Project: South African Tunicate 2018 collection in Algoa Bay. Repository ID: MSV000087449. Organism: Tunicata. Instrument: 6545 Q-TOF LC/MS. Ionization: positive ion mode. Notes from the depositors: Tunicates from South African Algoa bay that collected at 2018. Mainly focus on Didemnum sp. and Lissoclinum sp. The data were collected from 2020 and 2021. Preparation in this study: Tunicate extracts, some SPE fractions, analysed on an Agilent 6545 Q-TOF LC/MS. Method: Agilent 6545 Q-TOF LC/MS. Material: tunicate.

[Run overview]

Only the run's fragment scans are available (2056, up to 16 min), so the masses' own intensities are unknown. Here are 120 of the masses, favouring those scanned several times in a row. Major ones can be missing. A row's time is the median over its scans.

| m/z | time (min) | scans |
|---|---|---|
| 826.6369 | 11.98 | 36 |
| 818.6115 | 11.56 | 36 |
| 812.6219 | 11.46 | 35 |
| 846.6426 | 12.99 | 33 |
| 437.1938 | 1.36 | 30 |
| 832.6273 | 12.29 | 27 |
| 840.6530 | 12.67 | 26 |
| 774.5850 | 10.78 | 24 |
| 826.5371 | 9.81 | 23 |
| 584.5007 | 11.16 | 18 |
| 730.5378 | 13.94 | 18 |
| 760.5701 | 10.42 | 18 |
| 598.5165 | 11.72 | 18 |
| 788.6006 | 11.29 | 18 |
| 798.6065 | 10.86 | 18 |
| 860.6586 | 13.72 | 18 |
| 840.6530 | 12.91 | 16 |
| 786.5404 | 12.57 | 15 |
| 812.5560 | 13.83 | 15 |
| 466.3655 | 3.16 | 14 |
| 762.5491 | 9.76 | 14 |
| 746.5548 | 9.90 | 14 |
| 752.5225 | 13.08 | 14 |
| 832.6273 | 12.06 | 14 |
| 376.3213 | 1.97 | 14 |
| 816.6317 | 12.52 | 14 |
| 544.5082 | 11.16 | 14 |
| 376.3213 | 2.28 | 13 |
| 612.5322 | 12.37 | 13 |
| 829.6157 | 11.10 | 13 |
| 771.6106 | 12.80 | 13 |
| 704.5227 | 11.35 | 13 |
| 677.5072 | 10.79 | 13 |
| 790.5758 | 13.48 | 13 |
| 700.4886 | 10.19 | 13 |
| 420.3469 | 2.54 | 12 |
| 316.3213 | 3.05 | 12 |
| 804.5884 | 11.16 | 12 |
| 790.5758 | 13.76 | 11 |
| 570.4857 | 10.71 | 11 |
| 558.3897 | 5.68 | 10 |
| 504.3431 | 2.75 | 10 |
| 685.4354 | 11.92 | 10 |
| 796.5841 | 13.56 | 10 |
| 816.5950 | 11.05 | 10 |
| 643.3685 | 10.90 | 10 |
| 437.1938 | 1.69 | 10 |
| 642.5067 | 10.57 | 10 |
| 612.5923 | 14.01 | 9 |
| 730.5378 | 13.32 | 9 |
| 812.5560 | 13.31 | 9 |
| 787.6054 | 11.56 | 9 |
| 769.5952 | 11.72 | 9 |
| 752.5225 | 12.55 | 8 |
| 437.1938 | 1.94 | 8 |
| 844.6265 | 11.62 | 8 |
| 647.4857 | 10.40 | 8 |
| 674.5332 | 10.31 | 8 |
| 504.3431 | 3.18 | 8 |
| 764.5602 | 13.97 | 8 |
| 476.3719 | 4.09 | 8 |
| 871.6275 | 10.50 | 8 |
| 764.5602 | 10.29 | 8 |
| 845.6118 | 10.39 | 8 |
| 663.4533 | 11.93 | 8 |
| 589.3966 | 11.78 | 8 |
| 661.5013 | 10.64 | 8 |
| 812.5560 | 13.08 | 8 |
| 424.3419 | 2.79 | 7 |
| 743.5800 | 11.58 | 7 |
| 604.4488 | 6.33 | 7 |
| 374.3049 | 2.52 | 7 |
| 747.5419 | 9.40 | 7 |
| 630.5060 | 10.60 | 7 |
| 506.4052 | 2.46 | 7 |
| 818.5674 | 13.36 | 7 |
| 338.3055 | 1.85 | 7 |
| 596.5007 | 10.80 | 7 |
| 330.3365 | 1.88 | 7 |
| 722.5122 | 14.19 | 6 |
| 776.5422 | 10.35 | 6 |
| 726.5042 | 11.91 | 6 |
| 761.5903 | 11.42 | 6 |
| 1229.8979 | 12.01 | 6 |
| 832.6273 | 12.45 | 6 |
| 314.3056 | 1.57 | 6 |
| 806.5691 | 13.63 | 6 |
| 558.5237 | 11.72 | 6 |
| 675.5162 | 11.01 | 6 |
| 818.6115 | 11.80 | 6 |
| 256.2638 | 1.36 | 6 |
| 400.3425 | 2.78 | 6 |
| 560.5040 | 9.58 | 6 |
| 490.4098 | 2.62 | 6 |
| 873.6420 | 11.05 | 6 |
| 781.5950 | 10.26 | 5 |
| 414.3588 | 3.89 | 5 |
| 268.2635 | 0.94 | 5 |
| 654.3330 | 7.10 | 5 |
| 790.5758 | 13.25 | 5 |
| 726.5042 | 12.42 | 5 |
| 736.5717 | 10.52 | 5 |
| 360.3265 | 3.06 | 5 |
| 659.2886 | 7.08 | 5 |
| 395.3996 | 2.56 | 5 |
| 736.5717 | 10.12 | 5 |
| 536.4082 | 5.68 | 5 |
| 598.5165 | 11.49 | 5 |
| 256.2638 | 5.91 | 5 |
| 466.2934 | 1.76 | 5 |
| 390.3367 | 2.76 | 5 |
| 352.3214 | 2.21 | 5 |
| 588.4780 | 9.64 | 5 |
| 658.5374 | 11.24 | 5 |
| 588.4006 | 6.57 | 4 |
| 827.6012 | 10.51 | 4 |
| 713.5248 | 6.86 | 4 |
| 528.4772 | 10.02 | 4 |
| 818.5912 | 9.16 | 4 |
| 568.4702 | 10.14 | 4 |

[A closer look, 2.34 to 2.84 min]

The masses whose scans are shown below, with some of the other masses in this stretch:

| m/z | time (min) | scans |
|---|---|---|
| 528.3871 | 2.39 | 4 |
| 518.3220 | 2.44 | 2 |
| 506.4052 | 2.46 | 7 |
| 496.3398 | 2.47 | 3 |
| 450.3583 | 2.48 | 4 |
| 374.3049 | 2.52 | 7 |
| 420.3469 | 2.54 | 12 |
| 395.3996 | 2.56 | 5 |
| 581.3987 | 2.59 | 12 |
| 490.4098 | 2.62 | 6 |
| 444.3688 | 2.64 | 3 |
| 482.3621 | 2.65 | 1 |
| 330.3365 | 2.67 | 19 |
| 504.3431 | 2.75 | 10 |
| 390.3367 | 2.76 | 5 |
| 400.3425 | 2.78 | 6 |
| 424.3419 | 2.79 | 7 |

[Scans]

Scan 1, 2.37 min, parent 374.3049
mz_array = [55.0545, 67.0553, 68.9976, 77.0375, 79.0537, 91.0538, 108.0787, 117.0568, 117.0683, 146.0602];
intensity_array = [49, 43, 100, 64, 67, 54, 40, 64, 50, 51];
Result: Tentative composition C24H40NO2+. This scan alone may not settle the call. Estimated probability 0.75.
Fragment ions: 55.0545 = C4H7+ | 68.9976 = C3HO2+ | 77.0375 = C6H5+ | 79.0537 = C6H7+ | 91.0538 = C7H7+ | 117.0568 = C8H7N+• | 146.0602 = C9H8NO+

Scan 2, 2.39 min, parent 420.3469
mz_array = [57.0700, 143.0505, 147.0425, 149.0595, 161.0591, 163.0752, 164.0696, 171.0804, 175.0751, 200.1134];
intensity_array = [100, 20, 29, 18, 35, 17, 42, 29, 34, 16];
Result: Composition C26H46NO3+; not identified further. Estimated probability 0.95.
Fragment ions: 57.0700 = C4H9+ | 149.0595 = C9H9O2+ | 161.0591 = C10H9O2+ | 163.0752 = C10H11O2+ | 164.0696 = C9H10NO2+ | 171.0804 = C12H11O+ | 175.0751 = C11H11O2+

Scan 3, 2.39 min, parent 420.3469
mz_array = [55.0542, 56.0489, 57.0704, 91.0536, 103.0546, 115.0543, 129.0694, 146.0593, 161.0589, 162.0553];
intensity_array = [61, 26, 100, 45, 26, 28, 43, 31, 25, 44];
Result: Tentative composition C26H46NO3+. Estimated probability 0.84.
Fragment ions: 55.0542 = C4H7+ | 56.0489 = C3H6N+ | 57.0704 = C4H9+ | 91.0536 = C7H7+ | 103.0546 = C8H7+ | 115.0543 = C9H7+ | 129.0694 = C10H9+ | 146.0593 = C9H8NO+ | 161.0589 = C10H9O2+ | 162.0553 = C9H8NO2+

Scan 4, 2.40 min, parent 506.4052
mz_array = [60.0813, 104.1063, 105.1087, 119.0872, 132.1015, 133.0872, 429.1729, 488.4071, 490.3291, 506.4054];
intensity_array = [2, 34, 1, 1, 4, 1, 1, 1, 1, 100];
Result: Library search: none. Candidate ion formulas, none certain: C27H56NO7+, score 0.70. Fragments with one fitting formula: 132.1015 C6H14NO2+, 104.1063 C5H14NO+, 60.0813 C3H10N+. Possible markers: 104.1063 (choline).

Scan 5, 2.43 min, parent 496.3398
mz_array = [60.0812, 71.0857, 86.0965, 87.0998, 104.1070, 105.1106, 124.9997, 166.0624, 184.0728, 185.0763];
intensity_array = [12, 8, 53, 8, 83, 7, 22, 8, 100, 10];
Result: LPC 16:0, C24H50NO7P, [M+H]+; lysophosphatidylcholine by its class-specific fragments.
Fragment ions: 60.0812 = C3H10N+ | 71.0857 = C5H11+ | 86.0965 = C5H12N+ | 104.1070 = C5H14NO+ | 124.9997 = C2H6O4P+ | 166.0624 = C5H13NO3P+

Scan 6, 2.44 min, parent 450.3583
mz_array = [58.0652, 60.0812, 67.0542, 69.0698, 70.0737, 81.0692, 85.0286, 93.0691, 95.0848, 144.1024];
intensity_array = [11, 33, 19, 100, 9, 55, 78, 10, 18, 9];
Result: Composition C27H48NO4+; not identified further. Estimated probability 0.99.
Fragment ions: 58.0652 = C3H8N+ | 60.0812 = C3H10N+ | 67.0542 = C5H7+ | 69.0698 = C5H9+ | 81.0692 = C6H9+ | 85.0286 = C4H5O2+ | 93.0691 = C7H9+ | 95.0848 = C7H11+ | 144.1024 = C7H14NO2+

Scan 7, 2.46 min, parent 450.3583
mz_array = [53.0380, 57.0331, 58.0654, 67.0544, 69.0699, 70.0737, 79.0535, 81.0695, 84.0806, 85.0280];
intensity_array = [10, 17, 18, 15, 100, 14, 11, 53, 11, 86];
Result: Composition C27H48NO4+; not identified further. Estimated probability 1.00.
Fragment ions: 53.0380 = C4H5+ | 57.0331 = C3H5O+ | 58.0654 = C3H8N+ | 67.0544 = C5H7+ | 69.0699 = C5H9+ | 79.0535 = C6H7+ | 81.0695 = C6H9+ | 84.0806 = C5H10N+ | 85.0280 = C4H5O2+

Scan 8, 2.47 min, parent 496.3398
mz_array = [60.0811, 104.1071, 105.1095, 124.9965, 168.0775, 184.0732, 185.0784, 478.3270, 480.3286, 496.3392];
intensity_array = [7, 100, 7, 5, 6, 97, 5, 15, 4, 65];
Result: Lipid: LPC 16:0 (C24H50NO7P, [M+H]+).
Fragment ions: 60.0811 = C3H10N+ | 104.1071 = C5H14NO+ | 168.0775 = C5H15NO3P+ | 478.3270 = C24H49NO6P+ (loss of H2O) | 496.3392 = C24H51NO7P+ (precursor)

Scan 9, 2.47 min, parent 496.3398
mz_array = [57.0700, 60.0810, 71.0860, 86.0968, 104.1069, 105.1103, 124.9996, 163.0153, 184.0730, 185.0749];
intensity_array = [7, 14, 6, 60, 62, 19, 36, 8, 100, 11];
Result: LPC 16:0, C24H50NO7P, [M+H]+; lysophosphatidylcholine by its class-specific fragments.
Fragment ions: 57.0700 = C4H9+ | 60.0810 = C3H10N+ | 71.0860 = C5H11+ | 86.0968 = C5H12N+ | 104.1069 = C5H14NO+ | 124.9996 = C2H6O4P+ | 163.0153 = C5H8O4P+

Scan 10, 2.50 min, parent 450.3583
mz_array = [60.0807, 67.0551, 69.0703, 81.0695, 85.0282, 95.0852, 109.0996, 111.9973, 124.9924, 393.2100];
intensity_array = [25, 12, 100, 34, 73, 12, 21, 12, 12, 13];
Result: Composition C27H48NO4+; not identified further. Estimated probability 0.97.
Fragment ions: 60.0807 = C3H10N+ | 69.0703 = C5H9+ | 81.0695 = C6H9+ | 85.0282 = C4H5O2+ | 95.0852 = C7H11+

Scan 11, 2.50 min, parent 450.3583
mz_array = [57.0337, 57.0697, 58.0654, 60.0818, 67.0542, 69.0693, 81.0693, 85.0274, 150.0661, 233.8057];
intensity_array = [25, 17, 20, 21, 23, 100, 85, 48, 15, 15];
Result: Composition C27H48NO4+; not identified further. Estimated probability 1.00.
Fragment ions: 57.0337 = C3H5O+ | 57.0697 = C4H9+ | 58.0654 = C3H8N+ | 67.0542 = C5H7+ | 69.0693 = C5H9+ | 81.0693 = C6H9+ | 85.0274 = C4H5O2+ | 150.0661 = C9H10O2+•

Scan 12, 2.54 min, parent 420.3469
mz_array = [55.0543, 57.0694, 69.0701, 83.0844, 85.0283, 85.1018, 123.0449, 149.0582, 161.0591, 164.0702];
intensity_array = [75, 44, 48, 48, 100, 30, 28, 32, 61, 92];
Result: Composition C26H46NO3+; not identified further. Estimated probability 0.93.
Fragment ions: 55.0543 = C4H7+ | 57.0694 = C4H9+ | 69.0701 = C5H9+ | 83.0844 = C6H11+ | 85.0283 = C4H5O2+ | 85.1018 = C6H13+ | 161.0591 = C10H9O2+ | 164.0702 = C9H10NO2+

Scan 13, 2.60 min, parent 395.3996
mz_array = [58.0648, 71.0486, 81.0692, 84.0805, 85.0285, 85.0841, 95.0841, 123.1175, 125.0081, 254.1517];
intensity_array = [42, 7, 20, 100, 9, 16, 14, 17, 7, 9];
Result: Composition C25H51N2O+; not identified further. Estimated probability 0.91.
Fragment ions: 58.0648 = C3H8N+ | 71.0486 = C4H7O+ | 81.0692 = C6H9+ | 84.0805 = C5H10N+

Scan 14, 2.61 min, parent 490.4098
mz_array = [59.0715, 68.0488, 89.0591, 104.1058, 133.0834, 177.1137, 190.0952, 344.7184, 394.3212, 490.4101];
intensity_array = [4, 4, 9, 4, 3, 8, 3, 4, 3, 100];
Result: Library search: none. Formula: undetermined. Fragments with one fitting formula: 104.1058 C5H14NO+, 89.0591 C4H9O2+, 68.0488 C4H6N+. Possible markers: 104.1058 (choline), 89.0591 (polyethylene glycol unit).

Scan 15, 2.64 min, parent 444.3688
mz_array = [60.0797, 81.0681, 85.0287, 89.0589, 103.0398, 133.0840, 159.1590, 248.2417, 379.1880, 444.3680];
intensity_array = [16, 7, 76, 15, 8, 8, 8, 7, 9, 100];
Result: Lipid: CAR 18:0;O (C25H49NO5, [M+H]+).
Fragment ions: 60.0797 = C3H10N+ | 85.0287 = C4H5O2+ | 444.3680 = C25H50NO5+ (precursor)

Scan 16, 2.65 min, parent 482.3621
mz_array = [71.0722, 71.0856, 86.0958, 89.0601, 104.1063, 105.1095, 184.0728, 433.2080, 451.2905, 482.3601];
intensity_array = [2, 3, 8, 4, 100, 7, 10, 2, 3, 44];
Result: C24H52NO6P, seen as [M+H]+: LPC O-16:0. Compound class: ether lysophosphatidylcholine.
Fragment ions: 86.0958 = C5H12N+ | 104.1063 = C5H14NO+ | 482.3601 = C24H53NO6P+ (precursor)

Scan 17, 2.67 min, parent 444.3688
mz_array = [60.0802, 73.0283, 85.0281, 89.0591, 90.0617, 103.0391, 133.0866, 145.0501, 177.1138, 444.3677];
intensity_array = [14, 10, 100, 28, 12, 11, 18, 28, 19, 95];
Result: CAR 18:0;O, C25H49NO5, [M+H]+; acylcarnitine by its class-specific fragments.
Fragment ions: 60.0802 = C3H10N+ | 73.0283 = C3H5O2+ | 85.0281 = C4H5O2+ | 103.0391 = C4H7O3+ | 444.3677 = C25H50NO5+ (precursor)

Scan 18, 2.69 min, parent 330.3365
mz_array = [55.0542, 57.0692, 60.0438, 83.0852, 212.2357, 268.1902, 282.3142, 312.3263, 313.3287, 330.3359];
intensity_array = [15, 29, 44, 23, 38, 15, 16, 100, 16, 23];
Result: Composition C20H44NO2+; not identified further. Estimated probability 0.99.
Fragment ions: 55.0542 = C4H7+ | 57.0692 = C4H9+ | 60.0438 = C2H6NO+ | 83.0852 = C6H11+ | 212.2357 = C14H30N+ | 282.3142 = C19H40N+ (loss of CH4O2) | 312.3263 = C20H42NO+ (loss of H2O) | 330.3359 = C20H44NO2+ (precursor)

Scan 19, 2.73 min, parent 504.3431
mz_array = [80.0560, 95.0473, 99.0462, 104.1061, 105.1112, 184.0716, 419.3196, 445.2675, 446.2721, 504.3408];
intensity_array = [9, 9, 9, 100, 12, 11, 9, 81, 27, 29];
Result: A weak lead: LPC O-16:0, C24H52NO6P, [M+Na]+. Estimated probability 0.58.
Fragment ions: 95.0473 = C4H8NaO+ | 104.1061 = C5H14NO+ | 445.2675 = C21H43NaO6P+ (loss of C3H9N) | 504.3408 = C24H52NNaO6P+ (precursor)

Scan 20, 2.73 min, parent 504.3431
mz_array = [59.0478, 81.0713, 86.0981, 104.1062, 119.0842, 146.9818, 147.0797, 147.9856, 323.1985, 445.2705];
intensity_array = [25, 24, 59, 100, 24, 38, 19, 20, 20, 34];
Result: A weak lead: LPC O-16:0, C24H52NO6P, [M+Na]+. Estimated probability 0.58.
Fragment ions: 104.1062 = C5H14NO+ | 119.0842 = C9H11+ | 146.9818 = C2H5NaO4P+ | 147.0797 = C10H11O+ | 323.1985 = C15H32O5P+

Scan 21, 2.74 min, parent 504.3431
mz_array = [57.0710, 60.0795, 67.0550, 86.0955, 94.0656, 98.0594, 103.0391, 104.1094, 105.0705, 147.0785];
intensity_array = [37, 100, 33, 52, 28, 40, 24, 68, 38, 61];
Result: Tentative composition C24H52NNaO6P+. This scan alone may not settle the call.

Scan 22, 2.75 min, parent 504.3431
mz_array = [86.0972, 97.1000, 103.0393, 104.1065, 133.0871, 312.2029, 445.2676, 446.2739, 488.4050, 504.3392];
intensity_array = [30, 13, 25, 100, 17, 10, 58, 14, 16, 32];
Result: A weak lead: LPC O-16:0, C24H52NO6P, [M+Na]+. Estimated probability 0.58.
Fragment ions: 97.1000 = C7H13+ | 103.0393 = C4H7O3+ | 104.1065 = C5H14NO+ | 445.2676 = C21H43NaO6P+ (loss of C3H9N) | 504.3392 = C24H52NNaO6P+ (precursor)

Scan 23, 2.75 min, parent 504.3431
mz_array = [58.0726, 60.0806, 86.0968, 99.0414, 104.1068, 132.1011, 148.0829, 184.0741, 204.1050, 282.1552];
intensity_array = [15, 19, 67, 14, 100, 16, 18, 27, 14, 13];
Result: A weak lead: LPC O-16:0, C24H52NO6P, [M+Na]+. This scan alone may not settle the call. Estimated probability 0.54.
Fragment ions: 60.0806 = C3H10N+ | 86.0968 = C5H12N+ | 99.0414 = C3H8NaO2+ | 104.1068 = C5H14NO+ | 132.1011 = C6H14NO2+

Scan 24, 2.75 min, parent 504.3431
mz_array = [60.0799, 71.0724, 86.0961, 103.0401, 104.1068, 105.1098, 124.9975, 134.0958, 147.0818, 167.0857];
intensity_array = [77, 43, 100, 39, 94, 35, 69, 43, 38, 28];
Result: A weak lead: LPC O-16:0, C24H52NO6P, [M+Na]+. This scan alone may not settle the call. Estimated probability 0.54.
Fragment ions: 60.0799 = C3H10N+ | 86.0961 = C5H12N+ | 104.1068 = C5H14NO+ | 134.0958 = C9H12N+ | 167.0857 = C13H11+

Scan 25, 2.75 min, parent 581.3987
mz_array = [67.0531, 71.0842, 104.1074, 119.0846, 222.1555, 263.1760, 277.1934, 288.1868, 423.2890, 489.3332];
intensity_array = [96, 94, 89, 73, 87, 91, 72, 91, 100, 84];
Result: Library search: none. Formula: undetermined. Fragments with one fitting formula: 119.0846 C9H11+, 104.1074 C5H14NO+, 67.0531 C5H7+. Possible markers: 104.1074 (choline).

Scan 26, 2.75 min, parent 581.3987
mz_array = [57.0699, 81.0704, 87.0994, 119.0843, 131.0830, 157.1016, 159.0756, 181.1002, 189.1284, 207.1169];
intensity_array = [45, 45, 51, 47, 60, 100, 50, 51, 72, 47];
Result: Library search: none. Formula: undetermined. Fragments with one fitting formula: 159.0756 C6H11N2O3+, 119.0843 C9H11+, 81.0704 C6H9+, 57.0699 C4H9+.

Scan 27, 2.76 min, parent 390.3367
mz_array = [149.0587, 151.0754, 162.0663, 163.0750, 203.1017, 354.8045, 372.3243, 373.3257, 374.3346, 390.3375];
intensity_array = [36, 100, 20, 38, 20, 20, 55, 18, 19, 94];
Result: Composition C25H44NO2+; not identified further. Estimated probability 0.95.
Fragment ions: 149.0587 = C9H9O2+ | 151.0754 = C9H11O2+ | 162.0663 = C10H10O2+• | 163.0750 = C10H11O2+ | 372.3243 = C25H42NO+ (loss of H2O) | 390.3375 = C25H44NO2+ (precursor)

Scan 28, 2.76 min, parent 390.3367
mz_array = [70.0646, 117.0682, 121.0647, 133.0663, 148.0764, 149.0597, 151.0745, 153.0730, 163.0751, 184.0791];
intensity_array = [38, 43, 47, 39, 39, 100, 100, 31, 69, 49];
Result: Likely formula C25H43NO2 ([M+H]+, ion C25H44NO2+). Estimated probability 0.79.
Chance of each structure for C25H43NO2 [M+H]+: CCCCCCCCCCCCCCCCCNC(C(=O)O)c1ccccc1 0.17 | something else 0.83
Fragment ions: 70.0646 = C4H8N+ | 121.0647 = C8H9O+ | 149.0597 = C9H9O2+ | 151.0745 = C9H11O2+ | 163.0751 = C10H11O2+

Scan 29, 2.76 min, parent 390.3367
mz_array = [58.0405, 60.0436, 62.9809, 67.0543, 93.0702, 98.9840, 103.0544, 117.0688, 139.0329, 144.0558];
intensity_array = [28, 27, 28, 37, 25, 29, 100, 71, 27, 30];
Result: Tentative composition C25H44NO2+. Estimated probability 0.88.
Fragment ions: 67.0543 = C5H7+ | 93.0702 = C7H9+ | 103.0544 = C8H7+ | 117.0688 = C9H9+ | 144.0558 = C10H8O+•

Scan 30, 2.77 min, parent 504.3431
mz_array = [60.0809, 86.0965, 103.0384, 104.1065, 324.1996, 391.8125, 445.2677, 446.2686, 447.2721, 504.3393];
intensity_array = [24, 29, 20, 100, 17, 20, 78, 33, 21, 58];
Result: A weak lead: LPC O-16:0, C24H52NO6P, [M+Na]+. Estimated probability 0.58.
Fragment ions: 60.0809 = C3H10N+ | 86.0965 = C5H12N+ | 103.0384 = C4H7O3+ | 104.1065 = C5H14NO+ | 445.2677 = C21H43NaO6P+ (loss of C3H9N) | 504.3393 = C24H52NNaO6P+ (precursor)

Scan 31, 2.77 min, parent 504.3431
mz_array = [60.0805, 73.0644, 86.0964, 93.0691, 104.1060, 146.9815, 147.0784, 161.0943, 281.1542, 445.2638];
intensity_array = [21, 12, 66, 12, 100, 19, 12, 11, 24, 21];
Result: A weak lead: LPC O-16:0, C24H52NO6P, [M+Na]+. Estimated probability 0.58.
Fragment ions: 60.0805 = C3H10N+ | 73.0644 = C4H9O+ | 86.0964 = C5H12N+ | 93.0691 = C7H9+ | 104.1060 = C5H14NO+ | 146.9815 = C2H5NaO4P+

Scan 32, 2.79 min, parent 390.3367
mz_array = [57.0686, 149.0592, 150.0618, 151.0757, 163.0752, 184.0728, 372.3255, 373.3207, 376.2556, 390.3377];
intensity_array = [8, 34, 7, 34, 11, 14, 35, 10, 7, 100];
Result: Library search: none. Candidate ion formulas, none certain: C25H44NO2+, score 0.92. If right, neutral C25H43NO2, [M+H]+. If C25H44NO2+: fragments: 372.3255 C25H42NO+, 163.0752 C10H11O2+, 151.0757 C9H11O2+, 149.0592 C9H9O2+. Mass differences fit H2O to 372.3255.

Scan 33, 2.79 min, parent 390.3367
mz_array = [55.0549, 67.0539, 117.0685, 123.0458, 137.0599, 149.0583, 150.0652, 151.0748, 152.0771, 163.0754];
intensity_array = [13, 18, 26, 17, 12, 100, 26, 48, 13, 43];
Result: Composition C25H44NO2+; not identified further. Estimated probability 0.99.
Fragment ions: 55.0549 = C4H7+ | 67.0539 = C5H7+ | 137.0599 = C8H9O2+ | 149.0583 = C9H9O2+ | 151.0748 = C9H11O2+ | 163.0754 = C10H11O2+

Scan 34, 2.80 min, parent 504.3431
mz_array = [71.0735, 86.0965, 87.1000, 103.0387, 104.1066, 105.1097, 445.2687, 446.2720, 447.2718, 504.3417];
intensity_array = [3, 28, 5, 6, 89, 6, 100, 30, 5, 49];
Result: Composition C24H52NNaO6P+; not identified further. Estimated probability 1.00. Class: Glycerophospholipids.
Fragment ions: 86.0965 = C5H12N+ | 103.0387 = C4H7O3+ | 104.1066 = C5H14NO+ | 445.2687 = C21H43NaO6P+ (loss of C3H9N) | 504.3417 = C24H52NNaO6P+ (precursor)

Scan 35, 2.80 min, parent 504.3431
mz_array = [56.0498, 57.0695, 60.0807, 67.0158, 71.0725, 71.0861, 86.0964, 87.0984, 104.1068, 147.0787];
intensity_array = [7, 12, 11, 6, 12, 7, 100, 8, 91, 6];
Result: Probably LPC O-16:0, C24H52NO6P, as [M+Na]+. Estimated probability 0.72.
Fragment ions: 56.0498 = C3H6N+ | 57.0695 = C4H9+ | 60.0807 = C3H10N+ | 67.0158 = C2H4NaO+ | 71.0861 = C5H11+ | 86.0964 = C5H12N+ | 104.1068 = C5H14NO+

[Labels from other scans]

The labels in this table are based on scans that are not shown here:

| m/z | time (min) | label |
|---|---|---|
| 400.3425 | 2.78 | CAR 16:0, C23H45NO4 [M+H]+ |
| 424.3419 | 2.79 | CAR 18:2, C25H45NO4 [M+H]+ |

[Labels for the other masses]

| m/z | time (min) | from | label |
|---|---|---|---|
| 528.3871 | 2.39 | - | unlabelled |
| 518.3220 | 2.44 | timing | probably [M+Na]+ of the molecule that gives 496.3398 (LPC 16:0) |
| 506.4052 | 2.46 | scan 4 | unlabelled |
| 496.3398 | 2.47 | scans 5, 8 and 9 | LPC 16:0, C24H50NO7P [M+H]+ |
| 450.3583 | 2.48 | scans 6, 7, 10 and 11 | C27H48NO4+ |
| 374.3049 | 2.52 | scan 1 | tentatively C24H40NO2+ |
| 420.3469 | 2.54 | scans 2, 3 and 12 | C26H46NO3+ |
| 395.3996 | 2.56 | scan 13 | C25H51N2O+ |
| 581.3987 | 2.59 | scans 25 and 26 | unlabelled |
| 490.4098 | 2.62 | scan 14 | unlabelled |
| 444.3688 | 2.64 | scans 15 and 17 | CAR 18:0;O, C25H49NO5 [M+H]+ |
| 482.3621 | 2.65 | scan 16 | putatively LPC O-16:0, C24H52NO6P [M+H]+ |
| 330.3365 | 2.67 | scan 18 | C20H44NO2+ |
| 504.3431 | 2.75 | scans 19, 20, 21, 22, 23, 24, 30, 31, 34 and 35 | likely LPC O-16:0, C24H52NO6P [M+Na]+ |
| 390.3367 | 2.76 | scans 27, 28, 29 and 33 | probably C25H43NO2 [M+H]+ |

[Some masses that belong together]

- At 2.47 min, 2 masses probably come from one molecule, LPC 16:0 (C24H50NO7P): 496.3398 [M+H]+ and 518.3220 [M+Na]+.